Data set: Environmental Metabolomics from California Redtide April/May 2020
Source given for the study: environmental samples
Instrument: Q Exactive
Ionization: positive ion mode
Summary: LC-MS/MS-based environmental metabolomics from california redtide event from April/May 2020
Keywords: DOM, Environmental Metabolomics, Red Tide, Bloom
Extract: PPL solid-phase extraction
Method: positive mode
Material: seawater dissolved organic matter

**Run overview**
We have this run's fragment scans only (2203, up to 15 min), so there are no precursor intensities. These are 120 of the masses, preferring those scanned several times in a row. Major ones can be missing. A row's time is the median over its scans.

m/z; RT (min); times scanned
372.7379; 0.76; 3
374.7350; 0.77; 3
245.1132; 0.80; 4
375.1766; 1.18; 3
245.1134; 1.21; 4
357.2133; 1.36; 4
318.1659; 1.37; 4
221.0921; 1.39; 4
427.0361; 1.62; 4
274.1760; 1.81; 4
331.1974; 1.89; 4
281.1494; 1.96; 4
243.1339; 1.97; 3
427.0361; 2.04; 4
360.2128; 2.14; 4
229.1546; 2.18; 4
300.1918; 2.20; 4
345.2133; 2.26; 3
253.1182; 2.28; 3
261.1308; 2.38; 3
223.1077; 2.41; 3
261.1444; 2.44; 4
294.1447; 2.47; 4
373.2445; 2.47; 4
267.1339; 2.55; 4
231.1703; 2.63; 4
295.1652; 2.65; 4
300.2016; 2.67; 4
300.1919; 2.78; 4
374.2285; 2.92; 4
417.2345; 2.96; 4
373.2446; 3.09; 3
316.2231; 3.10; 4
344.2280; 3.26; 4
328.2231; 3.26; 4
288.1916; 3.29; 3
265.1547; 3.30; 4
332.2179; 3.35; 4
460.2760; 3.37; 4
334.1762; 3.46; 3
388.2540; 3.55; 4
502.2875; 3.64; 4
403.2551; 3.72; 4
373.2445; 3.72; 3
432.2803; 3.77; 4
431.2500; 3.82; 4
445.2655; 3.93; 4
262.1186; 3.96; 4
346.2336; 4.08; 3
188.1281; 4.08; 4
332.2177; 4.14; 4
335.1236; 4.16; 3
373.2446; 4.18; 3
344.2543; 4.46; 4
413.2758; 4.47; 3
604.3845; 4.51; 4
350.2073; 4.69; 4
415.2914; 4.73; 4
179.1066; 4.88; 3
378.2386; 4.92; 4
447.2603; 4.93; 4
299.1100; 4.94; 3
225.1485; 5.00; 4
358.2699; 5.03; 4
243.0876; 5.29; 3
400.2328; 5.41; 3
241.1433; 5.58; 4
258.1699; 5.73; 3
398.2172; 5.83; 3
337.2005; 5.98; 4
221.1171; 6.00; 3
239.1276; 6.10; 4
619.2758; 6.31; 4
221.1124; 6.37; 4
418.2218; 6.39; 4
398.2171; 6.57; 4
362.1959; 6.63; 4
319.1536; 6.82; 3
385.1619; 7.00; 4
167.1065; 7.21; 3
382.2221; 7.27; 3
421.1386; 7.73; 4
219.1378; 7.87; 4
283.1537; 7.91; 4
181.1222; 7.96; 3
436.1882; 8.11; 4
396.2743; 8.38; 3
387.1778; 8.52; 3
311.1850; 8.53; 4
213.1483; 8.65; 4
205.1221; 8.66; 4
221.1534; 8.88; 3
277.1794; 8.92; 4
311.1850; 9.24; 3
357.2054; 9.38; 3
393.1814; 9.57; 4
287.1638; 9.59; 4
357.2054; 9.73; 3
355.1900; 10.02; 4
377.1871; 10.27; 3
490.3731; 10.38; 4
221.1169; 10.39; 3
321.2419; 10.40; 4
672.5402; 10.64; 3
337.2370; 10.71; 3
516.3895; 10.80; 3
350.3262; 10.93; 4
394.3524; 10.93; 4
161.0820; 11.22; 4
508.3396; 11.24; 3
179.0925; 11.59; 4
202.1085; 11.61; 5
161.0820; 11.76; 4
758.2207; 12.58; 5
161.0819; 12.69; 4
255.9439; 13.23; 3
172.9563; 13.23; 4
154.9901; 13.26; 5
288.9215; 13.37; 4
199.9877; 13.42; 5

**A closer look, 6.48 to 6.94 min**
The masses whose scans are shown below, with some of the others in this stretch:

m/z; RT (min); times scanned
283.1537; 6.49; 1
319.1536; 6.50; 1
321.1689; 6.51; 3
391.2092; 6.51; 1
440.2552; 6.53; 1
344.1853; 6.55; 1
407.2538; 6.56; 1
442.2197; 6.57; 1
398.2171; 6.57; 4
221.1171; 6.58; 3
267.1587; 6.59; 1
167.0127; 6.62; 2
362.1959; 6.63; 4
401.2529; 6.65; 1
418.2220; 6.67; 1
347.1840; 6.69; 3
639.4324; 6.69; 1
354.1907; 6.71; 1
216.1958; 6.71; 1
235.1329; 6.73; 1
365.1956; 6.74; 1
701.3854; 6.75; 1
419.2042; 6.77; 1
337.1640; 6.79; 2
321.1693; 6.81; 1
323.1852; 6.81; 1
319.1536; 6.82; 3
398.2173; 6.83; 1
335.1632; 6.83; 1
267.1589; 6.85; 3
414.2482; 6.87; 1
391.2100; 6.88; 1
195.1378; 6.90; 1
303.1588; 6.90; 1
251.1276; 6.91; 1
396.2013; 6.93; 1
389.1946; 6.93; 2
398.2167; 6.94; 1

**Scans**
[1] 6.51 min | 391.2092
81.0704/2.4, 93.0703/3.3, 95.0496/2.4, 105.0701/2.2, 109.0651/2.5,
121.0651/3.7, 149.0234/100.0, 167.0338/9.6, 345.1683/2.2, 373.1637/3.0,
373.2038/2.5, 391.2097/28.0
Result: Ranked ion formulas (unconfirmed): C20H32NaO6+, score 0.09.

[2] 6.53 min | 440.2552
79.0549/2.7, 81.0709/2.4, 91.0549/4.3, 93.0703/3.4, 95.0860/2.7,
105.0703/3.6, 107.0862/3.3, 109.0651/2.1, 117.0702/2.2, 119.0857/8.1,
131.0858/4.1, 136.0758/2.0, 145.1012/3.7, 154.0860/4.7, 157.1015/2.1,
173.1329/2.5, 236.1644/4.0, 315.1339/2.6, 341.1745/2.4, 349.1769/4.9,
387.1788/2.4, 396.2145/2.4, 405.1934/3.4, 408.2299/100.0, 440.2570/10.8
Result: Ranked ion formulas (unconfirmed): C23H39NO5P+, score 0.30. Mass differences fit CH4O to 408.2299. Fragments with one fitting formula: 119.0857 C9H11+.

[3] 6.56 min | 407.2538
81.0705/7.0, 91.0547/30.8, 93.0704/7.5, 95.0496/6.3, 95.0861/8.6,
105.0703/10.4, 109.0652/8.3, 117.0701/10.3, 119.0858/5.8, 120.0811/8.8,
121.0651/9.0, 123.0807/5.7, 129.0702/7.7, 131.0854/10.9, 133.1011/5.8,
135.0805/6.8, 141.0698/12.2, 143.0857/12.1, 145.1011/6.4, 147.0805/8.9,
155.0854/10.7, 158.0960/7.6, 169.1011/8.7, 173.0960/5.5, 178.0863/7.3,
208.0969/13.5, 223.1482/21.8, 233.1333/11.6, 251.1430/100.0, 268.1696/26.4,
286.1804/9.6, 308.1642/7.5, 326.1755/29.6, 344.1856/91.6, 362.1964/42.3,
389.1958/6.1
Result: Ranked ion formulas (unconfirmed): C22H35N2O5+, score 0.35. Mass differences fit C2H7N to 362.1964. Fragments with one fitting formula: 169.1011 C13H13+, 155.0854 C12H11+, 145.1011 C11H13+, 143.0857 C11H11+, 141.0698 C11H9+, 135.0805 C9H11O+, 133.1011 C10H13+, 131.0854 C10H11+, 129.0702 C10H9+, 123.0807 C8H11O+, 121.0651 C8H9O+, 120.0811 C8H10N+, 119.0858 C9H11+, 117.0701 C9H9+, 109.0652 C7H9O+, 105.0703 C8H9+, 95.0861 C7H11+, 95.0496 C6H7O+, 93.0704 C7H9+, 91.0547 C7H7+, 81.0705 C6H9+.

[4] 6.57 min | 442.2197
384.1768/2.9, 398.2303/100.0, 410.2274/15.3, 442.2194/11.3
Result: Ion formula probably C23H33NNaO6+.
Assigned peaks: m/z 442.2194 precursor; m/z 398.2303 C22H33NNaO4+

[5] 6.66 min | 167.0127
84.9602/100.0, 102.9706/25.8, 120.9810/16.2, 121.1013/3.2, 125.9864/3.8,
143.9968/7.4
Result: Likely inorganic or metal-containing ion.

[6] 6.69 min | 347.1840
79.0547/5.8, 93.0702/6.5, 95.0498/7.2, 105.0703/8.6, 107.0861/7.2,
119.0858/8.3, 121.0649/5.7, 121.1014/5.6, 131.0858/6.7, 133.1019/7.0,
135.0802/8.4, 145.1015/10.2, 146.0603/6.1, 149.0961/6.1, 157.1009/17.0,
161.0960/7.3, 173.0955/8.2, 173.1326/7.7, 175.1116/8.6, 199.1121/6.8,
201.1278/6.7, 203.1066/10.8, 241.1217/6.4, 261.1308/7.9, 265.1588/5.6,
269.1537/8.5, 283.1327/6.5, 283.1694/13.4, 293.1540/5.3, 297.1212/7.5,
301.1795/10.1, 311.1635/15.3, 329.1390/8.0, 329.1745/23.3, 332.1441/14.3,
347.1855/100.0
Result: The ion is C20H27O5+.
Assigned peaks: m/z 347.1855 precursor; m/z 329.1745 C20H25O4+; m/z 311.1635 C20H23O3+; m/z 301.1795 C19H25O3+; m/z 293.1540 C20H21O2+; m/z 283.1694 C19H23O2+; m/z 283.1327 C18H19O3+; m/z 269.1537 C18H21O2+; m/z 265.1588 C19H21O+; m/z 241.1217 C16H17O2+; m/z 203.1066 C13H15O2+; m/z 201.1278 C14H17O+; m/z 199.1121 C14H15O+; m/z 175.1116 C12H15O+; m/z 173.1326 C13H17+; m/z 173.0955 C12H13O+; m/z 161.0960 C11H13O+; m/z 157.1009 C12H13+; m/z 149.0961 C10H13O+; m/z 145.1015 C11H13+; m/z 135.0802 C9H11O+; m/z 133.1019 C10H13+; m/z 131.0858 C10H11+; m/z 121.1014 C9H13+; m/z 121.0649 C8H9O+; m/z 119.0858 C9H11+; m/z 107.0861 C8H11+; m/z 105.0703 C8H9+; m/z 95.0498 C6H7O+; m/z 93.0702 C7H9+; m/z 79.0547 C6H7+

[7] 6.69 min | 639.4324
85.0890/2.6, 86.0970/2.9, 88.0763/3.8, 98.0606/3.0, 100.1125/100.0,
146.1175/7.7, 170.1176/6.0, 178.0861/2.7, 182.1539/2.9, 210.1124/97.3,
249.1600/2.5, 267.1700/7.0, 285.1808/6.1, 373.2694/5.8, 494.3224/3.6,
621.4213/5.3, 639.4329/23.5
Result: Ion C33H59N4O8+, likely [M+H]+ of C33H58N4O8; structure open. Class: Peptidomimetics.
Assigned peaks: m/z 639.4329 precursor; m/z 621.4213 C33H57N4O7+; m/z 373.2694 C19H37N2O5+; m/z 285.1808 C14H25N2O4+; m/z 267.1700 C14H23N2O3+; m/z 210.1124 C11H16NO3+; m/z 170.1176 C9H16NO2+; m/z 146.1175 C7H16NO2+; m/z 100.1125 C6H14N+
Chance of each structure for C33H58N4O8 [M+H]+: Sporidesmolide-I, CC(C)CC1N=C(O)C(C(C)C)N=C(O)C(C(C)C)OC(=O)C(CC(C)C)N(C)C(=O)C(C(C)C)N=C(O)C(C(C)C)OC1=O 0.09; CC(C)CC1NC(=O)C(C(C)C)NC(=O)CC(C)COC(=O)C(CC(C)C)N(C)C(=O)C(C(C)C)NC(=O)C(C(C)C)OC1=O 0.07; none of these 0.84

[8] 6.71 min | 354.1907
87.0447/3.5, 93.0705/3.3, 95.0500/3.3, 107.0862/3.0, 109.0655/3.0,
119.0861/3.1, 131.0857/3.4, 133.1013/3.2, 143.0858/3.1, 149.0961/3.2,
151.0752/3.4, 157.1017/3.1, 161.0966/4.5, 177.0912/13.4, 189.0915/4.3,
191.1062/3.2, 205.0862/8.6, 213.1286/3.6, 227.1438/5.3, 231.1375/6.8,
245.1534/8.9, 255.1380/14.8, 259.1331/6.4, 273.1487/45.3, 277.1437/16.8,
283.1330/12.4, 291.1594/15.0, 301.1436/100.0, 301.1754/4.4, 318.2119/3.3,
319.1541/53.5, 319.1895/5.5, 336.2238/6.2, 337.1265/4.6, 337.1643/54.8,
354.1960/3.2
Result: Ion C18H28NO6+, likely [M+NH4]+ of C18H24O6; structure open.
Assigned peaks: m/z 337.1643 C18H25O6+; m/z 319.1541 C18H23O5+; m/z 301.1436 C18H21O4+; m/z 291.1594 C17H23O4+; m/z 283.1330 C18H19O3+; m/z 277.1437 C16H21O4+; m/z 273.1487 C17H21O3+; m/z 259.1331 C16H19O3+; m/z 255.1380 C17H19O2+; m/z 245.1534 C16H21O2+; m/z 231.1375 C15H19O2+; m/z 227.1438 C16H19O+; m/z 205.0862 C12H13O3+; m/z 189.0915 C12H13O2+; m/z 177.0912 C11H13O2+; m/z 161.0966 C11H13O+

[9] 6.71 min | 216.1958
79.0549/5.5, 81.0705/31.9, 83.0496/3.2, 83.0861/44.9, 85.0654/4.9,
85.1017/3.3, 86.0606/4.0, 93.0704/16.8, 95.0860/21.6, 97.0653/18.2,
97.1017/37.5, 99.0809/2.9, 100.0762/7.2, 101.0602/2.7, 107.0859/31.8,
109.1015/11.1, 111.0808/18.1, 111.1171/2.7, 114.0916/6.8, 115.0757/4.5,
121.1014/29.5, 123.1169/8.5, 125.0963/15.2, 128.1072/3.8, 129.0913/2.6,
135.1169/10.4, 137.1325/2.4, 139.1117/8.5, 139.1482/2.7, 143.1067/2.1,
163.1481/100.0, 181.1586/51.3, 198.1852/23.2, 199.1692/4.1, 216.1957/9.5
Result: The ion is C12H26NO2+.
Assigned peaks: m/z 216.1957 precursor; m/z 199.1692 C12H23O2+; m/z 198.1852 C12H24NO+; m/z 181.1586 C12H21O+; m/z 163.1481 C12H19+; m/z 139.1117 C9H15O+; m/z 135.1169 C10H15+; m/z 123.1169 C9H15+; m/z 121.1014 C9H13+; m/z 115.0757 C6H11O2+; m/z 114.0916 C6H12NO+; m/z 111.0808 C7H11O+; m/z 109.1015 C8H13+; m/z 107.0859 C8H11+; m/z 100.0762 C5H10NO+; m/z 97.1017 C7H13+; m/z 97.0653 C6H9O+; m/z 95.0860 C7H11+; m/z 93.0704 C7H9+; m/z 86.0606 C4H8NO+; m/z 85.0654 C5H9O+; m/z 83.0861 C6H11+; m/z 81.0705 C6H9+; m/z 79.0549 C6H7+

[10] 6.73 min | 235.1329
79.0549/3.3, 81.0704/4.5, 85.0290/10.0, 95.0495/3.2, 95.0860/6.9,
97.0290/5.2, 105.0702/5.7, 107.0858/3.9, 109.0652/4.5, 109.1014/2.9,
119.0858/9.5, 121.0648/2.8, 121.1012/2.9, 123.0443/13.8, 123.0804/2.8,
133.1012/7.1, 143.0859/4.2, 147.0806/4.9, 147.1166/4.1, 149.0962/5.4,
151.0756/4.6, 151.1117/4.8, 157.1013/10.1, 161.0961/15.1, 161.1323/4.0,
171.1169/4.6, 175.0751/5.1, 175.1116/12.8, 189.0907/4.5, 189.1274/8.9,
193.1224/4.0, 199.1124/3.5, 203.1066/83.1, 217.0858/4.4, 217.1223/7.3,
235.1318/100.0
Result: The ion is C14H19O3+.
Assigned peaks: m/z 235.1318 precursor; m/z 217.1223 C14H17O2+; m/z 203.1066 C13H15O2+; m/z 199.1124 C14H15O+; m/z 193.1224 C12H17O2+; m/z 189.1274 C13H17O+; m/z 189.0907 C12H13O2+; m/z 175.1116 C12H15O+; m/z 175.0751 C11H11O2+; m/z 171.1169 C13H15+; m/z 161.1323 C12H17+; m/z 161.0961 C11H13O+; m/z 157.1013 C12H13+; m/z 151.1117 C10H15O+; m/z 151.0756 C9H11O2+; m/z 149.0962 C10H13O+; m/z 147.1166 C11H15+; m/z 147.0806 C10H11O+; m/z 143.0859 C11H11+; m/z 133.1012 C10H13+; m/z 123.0443 C7H7O2+; m/z 119.0858 C9H11+; m/z 109.0652 C7H9O+; m/z 107.0858 C8H11+; m/z 105.0702 C8H9+; m/z 97.0290 C5H5O2+; m/z 95.0860 C7H11+; m/z 85.0290 C4H5O2+; m/z 81.0704 C6H9+

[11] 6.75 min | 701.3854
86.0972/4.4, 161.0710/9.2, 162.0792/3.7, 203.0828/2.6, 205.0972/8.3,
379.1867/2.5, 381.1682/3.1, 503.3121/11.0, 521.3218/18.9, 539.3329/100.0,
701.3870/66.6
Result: Ranked ion formulas (unconfirmed): C38H52F3N4O5+, score 0.19. Mass differences fit C6H10O5 to 539.3329, C6H12O6 to 521.3218.

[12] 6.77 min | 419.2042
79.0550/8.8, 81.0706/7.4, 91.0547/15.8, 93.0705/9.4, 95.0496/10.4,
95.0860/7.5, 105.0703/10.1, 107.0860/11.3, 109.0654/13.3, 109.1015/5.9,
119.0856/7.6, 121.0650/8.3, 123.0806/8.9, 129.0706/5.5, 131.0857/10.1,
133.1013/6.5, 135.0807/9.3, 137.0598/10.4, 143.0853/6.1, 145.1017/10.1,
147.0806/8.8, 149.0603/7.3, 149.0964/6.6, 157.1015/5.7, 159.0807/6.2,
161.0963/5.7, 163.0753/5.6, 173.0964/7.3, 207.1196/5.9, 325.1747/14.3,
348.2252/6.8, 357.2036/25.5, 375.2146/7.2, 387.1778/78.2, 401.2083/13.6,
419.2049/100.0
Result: Ion C21H32NaO7+, likely [M+Na]+ of C21H32O7; structure open.
Assigned peaks: m/z 419.2049 precursor; m/z 387.1778 C20H28NaO6+; m/z 375.2146 C20H32NaO5+; m/z 357.2036 C20H30NaO4+; m/z 173.0964 C12H13O+; m/z 163.0753 C10H11O2+; m/z 161.0963 C11H13O+; m/z 159.0807 C11H11O+; m/z 157.1015 C12H13+; m/z 149.0964 C10H13O+; m/z 149.0603 C9H9O2+; m/z 147.0806 C10H11O+; m/z 145.1017 C11H13+; m/z 143.0853 C11H11+; m/z 137.0598 C8H9O2+; m/z 135.0807 C9H11O+; m/z 133.1013 C10H13+; m/z 131.0857 C10H11+; m/z 129.0706 C10H9+; m/z 123.0806 C8H11O+; m/z 121.0650 C8H9O+; m/z 119.0856 C9H11+; m/z 109.1015 C8H13+; m/z 109.0654 C7H9O+; m/z 107.0860 C8H11+; m/z 105.0703 C8H9+; m/z 95.0860 C7H11+; m/z 95.0496 C6H7O+; m/z 93.0705 C7H9+; m/z 91.0547 C7H7+; m/z 81.0706 C6H9+; m/z 79.0550 C6H7+

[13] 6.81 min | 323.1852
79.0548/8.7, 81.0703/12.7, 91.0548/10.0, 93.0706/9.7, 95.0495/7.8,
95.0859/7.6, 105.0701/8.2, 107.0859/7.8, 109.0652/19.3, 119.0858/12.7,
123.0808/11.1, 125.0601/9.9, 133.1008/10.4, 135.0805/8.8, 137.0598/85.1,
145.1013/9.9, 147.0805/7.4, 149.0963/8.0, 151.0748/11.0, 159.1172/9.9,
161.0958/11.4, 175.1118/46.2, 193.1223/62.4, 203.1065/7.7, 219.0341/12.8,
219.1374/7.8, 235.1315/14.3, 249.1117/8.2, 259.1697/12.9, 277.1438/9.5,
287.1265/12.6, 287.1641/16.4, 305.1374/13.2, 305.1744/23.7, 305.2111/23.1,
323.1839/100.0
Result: The ion is C18H27O5+.
Assigned peaks: m/z 323.1839 precursor; m/z 305.1744 C18H25O4+; m/z 287.1641 C18H23O3+; m/z 277.1438 C16H21O4+; m/z 259.1697 C17H23O2+; m/z 249.1117 C14H17O4+; m/z 219.1374 C14H19O2+; m/z 203.1065 C13H15O2+; m/z 193.1223 C12H17O2+; m/z 175.1118 C12H15O+; m/z 161.0958 C11H13O+; m/z 159.1172 C12H15+; m/z 151.0748 C9H11O2+; m/z 149.0963 C10H13O+; m/z 147.0805 C10H11O+; m/z 145.1013 C11H13+; m/z 137.0598 C8H9O2+; m/z 135.0805 C9H11O+; m/z 133.1008 C10H13+; m/z 125.0601 C7H9O2+; m/z 123.0808 C8H11O+; m/z 119.0858 C9H11+; m/z 109.0652 C7H9O+; m/z 107.0859 C8H11+; m/z 105.0701 C8H9+; m/z 95.0859 C7H11+; m/z 95.0495 C6H7O+; m/z 93.0706 C7H9+; m/z 91.0548 C7H7+; m/z 81.0703 C6H9+; m/z 79.0548 C6H7+

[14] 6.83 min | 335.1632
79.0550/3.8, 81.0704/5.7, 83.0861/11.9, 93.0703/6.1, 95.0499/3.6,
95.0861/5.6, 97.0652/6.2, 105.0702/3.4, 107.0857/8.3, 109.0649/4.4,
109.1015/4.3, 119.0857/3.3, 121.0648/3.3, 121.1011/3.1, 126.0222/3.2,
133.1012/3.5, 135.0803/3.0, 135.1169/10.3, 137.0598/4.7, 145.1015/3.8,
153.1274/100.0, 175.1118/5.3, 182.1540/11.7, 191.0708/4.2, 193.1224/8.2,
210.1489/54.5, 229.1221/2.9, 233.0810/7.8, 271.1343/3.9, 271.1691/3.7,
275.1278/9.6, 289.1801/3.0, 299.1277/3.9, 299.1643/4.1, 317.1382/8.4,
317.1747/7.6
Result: [M+H]+ of C14H26N2O5S, probably CCCCCCCC=CC(=O)NCC(=O)NCCS(=O)(=O)O.
Assigned peaks: m/z 210.1489 C12H20NO2+ (*C(=O)CNC(=O)C=CCCCCCCC); m/z 193.1224 C12H17O2+; m/z 191.0708 C11H11O3+; m/z 182.1540 C11H20NO+ (*CNC(=O)C=CCCCCCCC); m/z 175.1118 C12H15O+; m/z 153.1274 C10H17O+ (*C(=O)C=CCCCCCCC); m/z 137.0598 C8H9O2+; m/z 135.1169 C10H15+; m/z 109.1015 C8H13+; m/z 109.0649 C7H9O+; m/z 107.0857 C8H11+; m/z 97.0652 C6H9O+; m/z 95.0861 C7H11+; m/z 93.0703 C7H9+; m/z 83.0861 C6H11+; m/z 81.0704 C6H9+
Chance of each structure for C14H26N2O5S [M+H]+: CCCCCCCC=CC(=O)NCC(=O)NCCS(=O)(=O)O 0.70; none of these 0.30

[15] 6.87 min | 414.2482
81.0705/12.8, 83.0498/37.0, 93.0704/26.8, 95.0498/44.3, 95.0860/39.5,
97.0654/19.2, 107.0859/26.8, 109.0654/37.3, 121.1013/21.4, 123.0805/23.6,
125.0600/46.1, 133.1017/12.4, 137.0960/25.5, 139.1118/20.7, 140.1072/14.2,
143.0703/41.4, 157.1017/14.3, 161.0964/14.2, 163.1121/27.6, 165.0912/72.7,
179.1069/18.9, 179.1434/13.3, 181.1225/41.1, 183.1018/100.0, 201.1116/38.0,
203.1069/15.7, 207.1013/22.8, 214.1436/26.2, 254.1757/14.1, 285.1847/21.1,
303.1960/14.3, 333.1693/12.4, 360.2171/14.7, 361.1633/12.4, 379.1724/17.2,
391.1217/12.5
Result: Ion C21H36NO7+, likely [M+H]+ of C21H35NO7; structure open.
Assigned peaks: m/z 360.2171 C21H30NO4+; m/z 333.1693 C19H25O5+; m/z 303.1960 C19H27O3+; m/z 285.1847 C19H25O2+; m/z 254.1757 C14H24NO3+; m/z 214.1436 C11H20NO3+; m/z 207.1013 C12H15O3+; m/z 203.1069 C13H15O2+; m/z 201.1116 C10H17O4+; m/z 183.1018 C10H15O3+; m/z 181.1225 C11H17O2+; m/z 179.1434 C12H19O+; m/z 179.1069 C11H15O2+; m/z 165.0912 C10H13O2+; m/z 163.1121 C11H15O+; m/z 161.0964 C11H13O+; m/z 157.1017 C12H13+; m/z 143.0703 C7H11O3+; m/z 140.1072 C8H14NO+; m/z 139.1118 C9H15O+; m/z 137.0960 C9H13O+; m/z 133.1017 C10H13+; m/z 125.0600 C7H9O2+; m/z 123.0805 C8H11O+; m/z 121.1013 C9H13+; m/z 109.0654 C7H9O+; m/z 107.0859 C8H11+; m/z 97.0654 C6H9O+; m/z 95.0860 C7H11+; m/z 95.0498 C6H7O+; m/z 93.0704 C7H9+; m/z 83.0498 C5H7O+; m/z 81.0705 C6H9+

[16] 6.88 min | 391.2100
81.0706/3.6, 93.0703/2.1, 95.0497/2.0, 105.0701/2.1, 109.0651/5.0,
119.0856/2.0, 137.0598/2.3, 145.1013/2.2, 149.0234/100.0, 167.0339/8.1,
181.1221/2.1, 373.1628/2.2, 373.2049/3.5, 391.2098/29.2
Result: Ion C22H31O6+, likely [M+H]+ of C22H30O6; structure open.
Assigned peaks: m/z 391.2098 precursor; m/z 167.0339 C8H7O4+; m/z 149.0234 C8H5O3+; m/z 109.0651 C7H9O+

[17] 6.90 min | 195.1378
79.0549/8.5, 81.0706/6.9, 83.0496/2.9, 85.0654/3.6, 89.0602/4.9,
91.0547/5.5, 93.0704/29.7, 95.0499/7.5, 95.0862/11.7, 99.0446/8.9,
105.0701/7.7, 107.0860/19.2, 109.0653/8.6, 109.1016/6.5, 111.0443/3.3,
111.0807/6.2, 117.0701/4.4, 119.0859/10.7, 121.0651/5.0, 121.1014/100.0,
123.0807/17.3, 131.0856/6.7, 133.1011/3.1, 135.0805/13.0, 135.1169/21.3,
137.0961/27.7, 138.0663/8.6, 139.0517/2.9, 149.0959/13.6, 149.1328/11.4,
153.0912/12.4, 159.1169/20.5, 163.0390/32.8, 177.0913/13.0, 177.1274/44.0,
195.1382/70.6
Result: The ion is C12H19O2+.
Assigned peaks: m/z 195.1382 precursor; m/z 177.1274 C12H17O+; m/z 159.1169 C12H15+; m/z 153.0912 C9H13O2+; m/z 149.1328 C11H17+; m/z 149.0959 C10H13O+; m/z 137.0961 C9H13O+; m/z 135.1169 C10H15+; m/z 135.0805 C9H11O+; m/z 131.0856 C10H11+; m/z 123.0807 C8H11O+; m/z 121.1014 C9H13+; m/z 121.0651 C8H9O+; m/z 119.0859 C9H11+; m/z 117.0701 C9H9+; m/z 111.0807 C7H11O+; m/z 109.1016 C8H13+; m/z 109.0653 C7H9O+; m/z 107.0860 C8H11+; m/z 105.0701 C8H9+; m/z 99.0446 C5H7O2+; m/z 95.0862 C7H11+; m/z 95.0499 C6H7O+; m/z 93.0704 C7H9+; m/z 91.0547 C7H7+; m/z 81.0706 C6H9+; m/z 79.0549 C6H7+

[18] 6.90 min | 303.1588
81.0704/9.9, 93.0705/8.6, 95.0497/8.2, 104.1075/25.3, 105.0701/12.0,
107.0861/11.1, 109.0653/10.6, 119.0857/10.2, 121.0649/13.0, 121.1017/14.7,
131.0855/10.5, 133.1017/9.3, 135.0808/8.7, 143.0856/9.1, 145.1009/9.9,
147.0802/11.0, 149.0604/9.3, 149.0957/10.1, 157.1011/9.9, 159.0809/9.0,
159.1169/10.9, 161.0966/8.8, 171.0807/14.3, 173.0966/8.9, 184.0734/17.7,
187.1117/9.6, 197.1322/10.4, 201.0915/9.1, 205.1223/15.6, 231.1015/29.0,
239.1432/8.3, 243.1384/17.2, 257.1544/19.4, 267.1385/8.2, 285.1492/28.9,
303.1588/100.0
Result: Mass differences fit H2O to 285.1492, CH2O2 to 257.1544, C2H4O2 to 243.1384, C6H10O4 to 157.1011. Fragments with one fitting formula: 159.1169 C12H15+, 157.1011 C12H13+, 147.0802 C10H11O+, 145.1009 C11H13+, 143.0856 C11H11+, 135.0808 C9H11O+, 133.1017 C10H13+, 131.0855 C10H11+, 121.1017 C9H13+, 121.0649 C8H9O+, 119.0857 C9H11+, 109.0653 C7H9O+, 107.0861 C8H11+, 105.0701 C8H9+, 104.1075 C5H14NO+, 95.0497 C6H7O+, 93.0705 C7H9+, 81.0704 C6H9+.

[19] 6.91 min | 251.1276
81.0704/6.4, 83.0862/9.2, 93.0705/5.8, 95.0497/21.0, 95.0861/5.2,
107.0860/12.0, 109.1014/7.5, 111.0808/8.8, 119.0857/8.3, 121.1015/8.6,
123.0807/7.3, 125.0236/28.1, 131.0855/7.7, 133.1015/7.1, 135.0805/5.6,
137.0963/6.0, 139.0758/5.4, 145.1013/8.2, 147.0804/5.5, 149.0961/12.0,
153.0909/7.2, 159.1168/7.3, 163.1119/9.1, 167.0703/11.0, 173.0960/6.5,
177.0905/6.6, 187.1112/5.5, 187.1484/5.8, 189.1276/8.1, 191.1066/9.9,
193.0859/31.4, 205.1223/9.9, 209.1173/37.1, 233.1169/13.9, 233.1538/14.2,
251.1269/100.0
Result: The ion is C14H19O4+.
Assigned peaks: m/z 251.1269 precursor; m/z 233.1169 C14H17O3+; m/z 209.1173 C12H17O3+; m/z 205.1223 C13H17O2+; m/z 193.0859 C11H13O3+; m/z 191.1066 C12H15O2+; m/z 189.1276 C13H17O+; m/z 187.1112 C13H15O+; m/z 177.0905 C11H13O2+; m/z 173.0960 C12H13O+; m/z 167.0703 C9H11O3+; m/z 163.1119 C11H15O+; m/z 159.1168 C12H15+; m/z 153.0909 C9H13O2+; m/z 149.0961 C10H13O+; m/z 147.0804 C10H11O+; m/z 145.1013 C11H13+; m/z 139.0758 C8H11O2+; m/z 137.0963 C9H13O+; m/z 135.0805 C9H11O+; m/z 133.1015 C10H13+; m/z 131.0855 C10H11+; m/z 125.0236 C6H5O3+; m/z 123.0807 C8H11O+; m/z 121.1015 C9H13+; m/z 119.0857 C9H11+; m/z 111.0808 C7H11O+; m/z 109.1014 C8H13+; m/z 107.0860 C8H11+; m/z 95.0861 C7H11+; m/z 95.0497 C6H7O+; m/z 93.0705 C7H9+; m/z 83.0862 C6H11+; m/z 81.0704 C6H9+

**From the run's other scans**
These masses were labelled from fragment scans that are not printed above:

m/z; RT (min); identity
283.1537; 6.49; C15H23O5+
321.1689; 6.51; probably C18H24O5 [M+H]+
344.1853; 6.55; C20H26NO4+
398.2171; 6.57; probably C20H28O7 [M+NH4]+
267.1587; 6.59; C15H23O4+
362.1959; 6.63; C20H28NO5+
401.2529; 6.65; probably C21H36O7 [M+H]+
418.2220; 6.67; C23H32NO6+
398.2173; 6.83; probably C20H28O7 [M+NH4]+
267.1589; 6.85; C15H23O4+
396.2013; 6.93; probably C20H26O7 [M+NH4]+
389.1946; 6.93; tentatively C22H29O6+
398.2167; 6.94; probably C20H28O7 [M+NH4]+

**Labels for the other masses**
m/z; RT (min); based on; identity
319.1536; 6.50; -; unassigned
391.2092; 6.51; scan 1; unassigned
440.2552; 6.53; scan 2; unassigned
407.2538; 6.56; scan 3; unassigned
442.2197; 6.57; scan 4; tentatively C23H33NNaO6+
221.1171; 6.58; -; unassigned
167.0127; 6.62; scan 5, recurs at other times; probably an inorganic or metal-containing ion (perhaps background, or a peak's tail)
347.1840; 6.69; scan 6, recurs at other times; C20H27O5+ (perhaps background, or a peak's tail)
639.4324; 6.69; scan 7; probably C33H58N4O8 [M+H]+
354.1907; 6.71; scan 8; probably C18H24O6 [M+NH4]+
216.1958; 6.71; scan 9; C12H26NO2+
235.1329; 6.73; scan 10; C14H19O3+
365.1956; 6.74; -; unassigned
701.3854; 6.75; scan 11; unassigned
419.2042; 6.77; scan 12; probably C21H32O7 [M+Na]+
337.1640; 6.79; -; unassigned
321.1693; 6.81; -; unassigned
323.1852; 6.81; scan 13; C18H27O5+
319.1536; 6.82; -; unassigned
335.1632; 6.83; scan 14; likely CCCCCCCC=CC(=O)NCC(=O)NCCS(=O)(=O)O, C14H26N2O5S [M+H]+
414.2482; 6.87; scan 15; probably C21H35NO7 [M+H]+
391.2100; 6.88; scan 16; probably C22H30O6 [M+H]+
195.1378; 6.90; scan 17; C12H19O2+
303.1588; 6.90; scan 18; unassigned
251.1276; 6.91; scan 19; C14H19O4+